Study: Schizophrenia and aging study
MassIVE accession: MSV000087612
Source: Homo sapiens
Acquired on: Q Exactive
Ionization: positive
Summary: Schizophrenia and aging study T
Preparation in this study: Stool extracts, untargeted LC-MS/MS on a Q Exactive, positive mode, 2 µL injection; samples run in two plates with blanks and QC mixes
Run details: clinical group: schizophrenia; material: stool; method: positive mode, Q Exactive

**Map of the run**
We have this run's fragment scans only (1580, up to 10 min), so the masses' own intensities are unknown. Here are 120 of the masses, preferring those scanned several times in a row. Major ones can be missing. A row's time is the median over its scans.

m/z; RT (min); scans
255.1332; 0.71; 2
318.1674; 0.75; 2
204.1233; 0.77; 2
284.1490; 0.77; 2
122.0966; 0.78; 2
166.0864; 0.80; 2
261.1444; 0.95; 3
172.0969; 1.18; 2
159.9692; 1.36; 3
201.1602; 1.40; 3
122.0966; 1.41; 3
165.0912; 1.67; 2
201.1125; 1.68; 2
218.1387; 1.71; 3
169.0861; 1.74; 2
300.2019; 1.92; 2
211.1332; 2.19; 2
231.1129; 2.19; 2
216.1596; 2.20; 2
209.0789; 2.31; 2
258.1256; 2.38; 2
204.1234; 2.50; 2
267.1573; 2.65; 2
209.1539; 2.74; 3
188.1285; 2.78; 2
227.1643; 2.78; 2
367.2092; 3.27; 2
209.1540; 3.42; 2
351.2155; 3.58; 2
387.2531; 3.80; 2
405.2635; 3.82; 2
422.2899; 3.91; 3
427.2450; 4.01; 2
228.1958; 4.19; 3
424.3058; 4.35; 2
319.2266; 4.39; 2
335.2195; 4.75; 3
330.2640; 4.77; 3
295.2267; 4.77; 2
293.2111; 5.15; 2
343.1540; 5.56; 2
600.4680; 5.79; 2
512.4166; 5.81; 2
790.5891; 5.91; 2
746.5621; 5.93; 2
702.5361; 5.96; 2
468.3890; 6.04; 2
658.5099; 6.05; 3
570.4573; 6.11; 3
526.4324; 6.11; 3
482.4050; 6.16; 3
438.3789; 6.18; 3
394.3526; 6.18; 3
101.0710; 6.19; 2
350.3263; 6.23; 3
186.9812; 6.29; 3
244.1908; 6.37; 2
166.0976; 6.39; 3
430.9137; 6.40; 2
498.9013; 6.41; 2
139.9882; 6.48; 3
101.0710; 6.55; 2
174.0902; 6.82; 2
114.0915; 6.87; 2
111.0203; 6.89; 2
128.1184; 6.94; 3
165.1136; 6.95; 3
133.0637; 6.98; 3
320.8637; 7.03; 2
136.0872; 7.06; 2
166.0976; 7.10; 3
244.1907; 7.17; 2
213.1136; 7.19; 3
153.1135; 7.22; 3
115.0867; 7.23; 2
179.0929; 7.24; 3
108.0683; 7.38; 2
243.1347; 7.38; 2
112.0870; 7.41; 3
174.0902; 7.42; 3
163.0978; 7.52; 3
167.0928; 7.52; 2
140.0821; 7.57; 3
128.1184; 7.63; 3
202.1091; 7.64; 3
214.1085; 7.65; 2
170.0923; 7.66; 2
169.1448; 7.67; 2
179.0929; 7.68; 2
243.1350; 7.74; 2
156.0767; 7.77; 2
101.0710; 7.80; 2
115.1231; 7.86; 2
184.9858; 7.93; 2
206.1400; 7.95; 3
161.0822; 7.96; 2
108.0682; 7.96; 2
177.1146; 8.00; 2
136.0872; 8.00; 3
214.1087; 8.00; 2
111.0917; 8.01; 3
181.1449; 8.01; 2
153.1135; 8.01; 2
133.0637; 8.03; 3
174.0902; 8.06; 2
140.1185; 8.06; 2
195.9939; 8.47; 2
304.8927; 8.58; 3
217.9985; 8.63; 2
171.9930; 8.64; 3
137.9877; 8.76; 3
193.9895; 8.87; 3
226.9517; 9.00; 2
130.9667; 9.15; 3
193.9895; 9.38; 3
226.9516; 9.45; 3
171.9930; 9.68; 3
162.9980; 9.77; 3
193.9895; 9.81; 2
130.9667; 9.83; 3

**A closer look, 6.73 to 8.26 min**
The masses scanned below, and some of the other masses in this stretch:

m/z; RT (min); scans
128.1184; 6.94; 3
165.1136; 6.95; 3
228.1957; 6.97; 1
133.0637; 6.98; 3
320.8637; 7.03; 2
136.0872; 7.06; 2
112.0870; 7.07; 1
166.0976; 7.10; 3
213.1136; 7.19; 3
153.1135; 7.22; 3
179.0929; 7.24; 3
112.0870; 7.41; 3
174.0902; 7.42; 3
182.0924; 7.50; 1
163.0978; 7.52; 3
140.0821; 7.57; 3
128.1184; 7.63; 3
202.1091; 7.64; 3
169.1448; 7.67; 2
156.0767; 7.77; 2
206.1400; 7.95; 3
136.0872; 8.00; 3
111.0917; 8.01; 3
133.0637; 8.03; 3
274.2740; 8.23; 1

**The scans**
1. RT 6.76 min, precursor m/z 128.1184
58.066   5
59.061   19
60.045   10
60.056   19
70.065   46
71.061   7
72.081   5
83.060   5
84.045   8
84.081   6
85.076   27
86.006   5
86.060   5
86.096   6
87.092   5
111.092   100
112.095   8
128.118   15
Ion formula C6H14N3+; adduct and structure open. (p = 1.00).
Candidates for C6H13N3 [M+H]+, with the chance of each: 2-(2-methyl-4,5-dihydroimidazol-1-yl)ethanamine, CC1=NCCN1CCN (0.10); other (0.90)
Peak formulas, by exact mass: 128.118 = C6H14N3+ precursor; 111.092 = C6H11N2+ loss of NH3; 87.092 = C4H11N2+ loss of C2H3N; 86.096 = C5H12N+ loss of CH2N2; 85.076 = C4H9N2+ loss of C2H5N; 84.081 = C5H10N+ loss of CH4N2; 83.060 = C4H7N2+ loss of C2H7N; 72.081 = C4H10N+ loss of C2H4N2; 71.061 = C3H7N2+ loss of C3H7N; 70.065 = C4H8N+ loss of C2H6N2; 59.061 = C2H7N2+ loss of C4H7N; 58.066 = C3H8N+ loss of C3H6N2

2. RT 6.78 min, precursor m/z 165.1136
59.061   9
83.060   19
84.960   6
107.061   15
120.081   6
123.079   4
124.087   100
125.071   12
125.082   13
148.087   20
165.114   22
Ion formula C8H13N4+; adduct and structure open. (p = 1.00).
Peak formulas, by exact mass: 165.114 = C8H13N4+ precursor; 148.087 = C8H10N3+ loss of NH3; 125.082 = C5H9N4+ loss of C3H4; 124.087 = C6H10N3+ loss of C2H3N; 107.061 = C6H7N2+ loss of C2H6N2; 83.060 = C4H7N2+ loss of C4H6N2; 59.061 = C2H7N2+

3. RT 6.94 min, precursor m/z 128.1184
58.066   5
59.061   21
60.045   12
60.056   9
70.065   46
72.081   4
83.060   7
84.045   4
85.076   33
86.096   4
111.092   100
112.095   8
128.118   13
Ion formula C6H14N3+; adduct and structure open. (p = 1.00).
Candidates for C6H13N3 [M+H]+, with the chance of each: 2-(2-methyl-4,5-dihydroimidazol-1-yl)ethanamine, CC1=NCCN1CCN (0.10); other (0.90)
Peak formulas, by exact mass: 128.118 = C6H14N3+ precursor; 111.092 = C6H11N2+ loss of NH3; 86.096 = C5H12N+ loss of CH2N2; 85.076 = C4H9N2+ loss of C2H5N; 83.060 = C4H7N2+ loss of C2H7N; 72.081 = C4H10N+ loss of C2H4N2; 70.065 = C4H8N+ loss of C2H6N2; 59.061 = C2H7N2+ loss of C4H7N; 58.066 = C3H8N+ loss of C3H6N2

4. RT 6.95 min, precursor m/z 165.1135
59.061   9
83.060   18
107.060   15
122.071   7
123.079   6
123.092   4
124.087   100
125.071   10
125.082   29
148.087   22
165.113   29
Ion formula C8H13N4+; adduct and structure open. (p = 1.00).
Peak formulas, by exact mass: 165.113 = C8H13N4+ precursor; 148.087 = C8H10N3+ loss of NH3; 125.082 = C5H9N4+ loss of C3H4; 124.087 = C6H10N3+ loss of C2H3N; 123.092 = C7H11N2+ loss of CH2N2; 122.071 = C6H8N3+ loss of C2H5N; 107.060 = C6H7N2+ loss of C2H6N2; 83.060 = C4H7N2+ loss of C4H6N2; 59.061 = C2H7N2+

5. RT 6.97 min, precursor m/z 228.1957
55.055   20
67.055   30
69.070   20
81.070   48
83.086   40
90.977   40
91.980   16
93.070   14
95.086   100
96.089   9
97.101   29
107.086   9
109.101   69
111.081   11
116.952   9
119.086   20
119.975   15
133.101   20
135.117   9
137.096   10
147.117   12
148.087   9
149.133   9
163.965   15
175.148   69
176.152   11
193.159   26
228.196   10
Ion formula C13H26NO2+; adduct and structure open. (p = 1.00).
Peak formulas, by exact mass: 228.196 = C13H26NO2+ precursor; 193.159 = C13H21O+ loss of H2O + NH3; 175.148 = C13H19+ loss of 2 H2O + NH3; 149.133 = C11H17+; 147.117 = C11H15+; 135.117 = C10H15+; 133.101 = C10H13+; 119.086 = C9H11+; 111.081 = C7H11O+; 109.101 = C8H13+; 107.086 = C8H11+; 97.101 = C7H13+; 95.086 = C7H11+; 93.070 = C7H9+; 83.086 = C6H11+; 81.070 = C6H9+; 69.070 = C5H9+; 67.055 = C5H7+; 55.055 = C4H7+

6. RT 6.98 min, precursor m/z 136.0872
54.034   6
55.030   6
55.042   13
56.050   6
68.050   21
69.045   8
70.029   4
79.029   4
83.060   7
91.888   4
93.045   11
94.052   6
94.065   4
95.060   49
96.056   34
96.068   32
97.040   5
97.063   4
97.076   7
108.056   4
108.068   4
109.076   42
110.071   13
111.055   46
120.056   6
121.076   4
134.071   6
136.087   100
Ion formula C7H10N3+; adduct and structure open. (p = 0.94).
Peak formulas, by exact mass: 136.087 = C7H10N3+ precursor; 120.056 = C6H6N3+ loss of CH4; 110.071 = C5H8N3+ loss of C2H2; 109.076 = C6H9N2+ loss of HCN; 108.056 = C5H6N3+ loss of C2H4; 97.076 = C5H9N2+ loss of C2HN; 96.056 = C4H6N3+ loss of C3H4; 95.060 = C5H7N2+ loss of C2H3N; 94.065 = C6H8N+ loss of CH2N2; 94.052 = C5H6N2+•; 93.045 = C5H5N2+ loss of C2H5N; 83.060 = C4H7N2+ loss of C3H3N; 79.029 = C4H3N2+ loss of C3H7N; 69.045 = C3H5N2+ loss of C4H5N; 68.050 = C4H6N+ loss of C3H4N2; 56.050 = C3H6N+ loss of C4H4N2; 55.030 = C2H3N2+ loss of C5H7N; 54.034 = C3H4N+ loss of C4H6N2

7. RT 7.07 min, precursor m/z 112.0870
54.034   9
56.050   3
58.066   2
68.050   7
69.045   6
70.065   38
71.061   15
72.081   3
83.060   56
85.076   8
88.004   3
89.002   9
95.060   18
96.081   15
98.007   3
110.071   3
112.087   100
Ion formula C5H10N3+; adduct and structure open. (p = 1.00).
Peak formulas, by exact mass: 112.087 = C5H10N3+ precursor; 95.060 = C5H7N2+ loss of NH3; 85.076 = C4H9N2+ loss of HCN; 83.060 = C4H7N2+ loss of CH3N; 72.081 = C4H10N+ loss of CN2; 71.061 = C3H7N2+ loss of C2H3N; 70.065 = C4H8N+ loss of CH2N2; 69.045 = C3H5N2+ loss of C2H5N; 68.050 = C4H6N+ loss of CH4N2; 58.066 = C3H8N+ loss of C2H2N2; 56.050 = C3H6N+ loss of C2H4N2; 54.034 = C3H4N+ loss of C2H6N2

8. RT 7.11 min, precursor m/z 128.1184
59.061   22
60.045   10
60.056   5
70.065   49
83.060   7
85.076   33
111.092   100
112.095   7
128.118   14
Ion formula C6H14N3+; adduct and structure open. (p = 1.00).
Candidates for C6H13N3 [M+H]+, with the chance of each: 2-(2-methyl-4,5-dihydroimidazol-1-yl)ethanamine, CC1=NCCN1CCN (0.10); other (0.90)
Peak formulas, by exact mass: 128.118 = C6H14N3+ precursor; 111.092 = C6H11N2+ loss of NH3; 85.076 = C4H9N2+ loss of C2H5N; 83.060 = C4H7N2+ loss of C2H7N; 70.065 = C4H8N+ loss of C2H6N2; 59.061 = C2H7N2+ loss of C4H7N

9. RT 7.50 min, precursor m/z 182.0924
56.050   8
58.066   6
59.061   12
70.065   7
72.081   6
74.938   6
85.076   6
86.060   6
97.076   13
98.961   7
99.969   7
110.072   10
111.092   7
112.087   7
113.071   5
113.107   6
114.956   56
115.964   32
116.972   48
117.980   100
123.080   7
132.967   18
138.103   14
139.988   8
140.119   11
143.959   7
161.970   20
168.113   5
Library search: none. No confident formula. Neutral losses: CO2 to 138.103. Small ions: 138.103 C7H12N3+, 123.080 C8H11O+, 112.087 C5H10N3+, 111.092 C6H11N2+, 110.072 C5H8N3+, 97.076 C5H9N2+, 86.060 C4H8NO+, 85.076 C4H9N2+, 72.081 C4H10N+, 70.065 C4H8N+, 59.061 C2H7N2+, 58.066 C3H8N+, 56.050 C3H6N+.

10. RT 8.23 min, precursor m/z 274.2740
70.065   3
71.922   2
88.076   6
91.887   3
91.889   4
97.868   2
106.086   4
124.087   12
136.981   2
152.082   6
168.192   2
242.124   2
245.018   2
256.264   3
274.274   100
Ion formula C16H36NO2+; adduct and structure open.

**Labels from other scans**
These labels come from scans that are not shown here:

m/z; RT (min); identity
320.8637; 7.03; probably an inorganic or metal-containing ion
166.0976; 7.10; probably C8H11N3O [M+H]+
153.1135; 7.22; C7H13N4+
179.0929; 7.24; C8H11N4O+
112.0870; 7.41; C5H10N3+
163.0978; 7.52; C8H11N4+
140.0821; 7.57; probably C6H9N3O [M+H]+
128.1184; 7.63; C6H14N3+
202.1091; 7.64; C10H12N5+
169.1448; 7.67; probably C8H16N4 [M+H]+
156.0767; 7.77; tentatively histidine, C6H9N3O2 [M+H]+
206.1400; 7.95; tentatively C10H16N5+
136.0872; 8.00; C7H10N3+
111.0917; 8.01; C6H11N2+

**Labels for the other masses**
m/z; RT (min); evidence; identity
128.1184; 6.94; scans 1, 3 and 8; C6H14N3+
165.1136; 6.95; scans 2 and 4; C8H13N4+
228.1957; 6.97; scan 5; C13H26NO2+
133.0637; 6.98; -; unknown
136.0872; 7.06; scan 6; C7H10N3+
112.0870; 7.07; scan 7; C5H10N3+
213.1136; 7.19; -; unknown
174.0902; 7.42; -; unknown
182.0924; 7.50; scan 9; unknown
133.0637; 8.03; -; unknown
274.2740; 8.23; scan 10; probably C16H36NO2+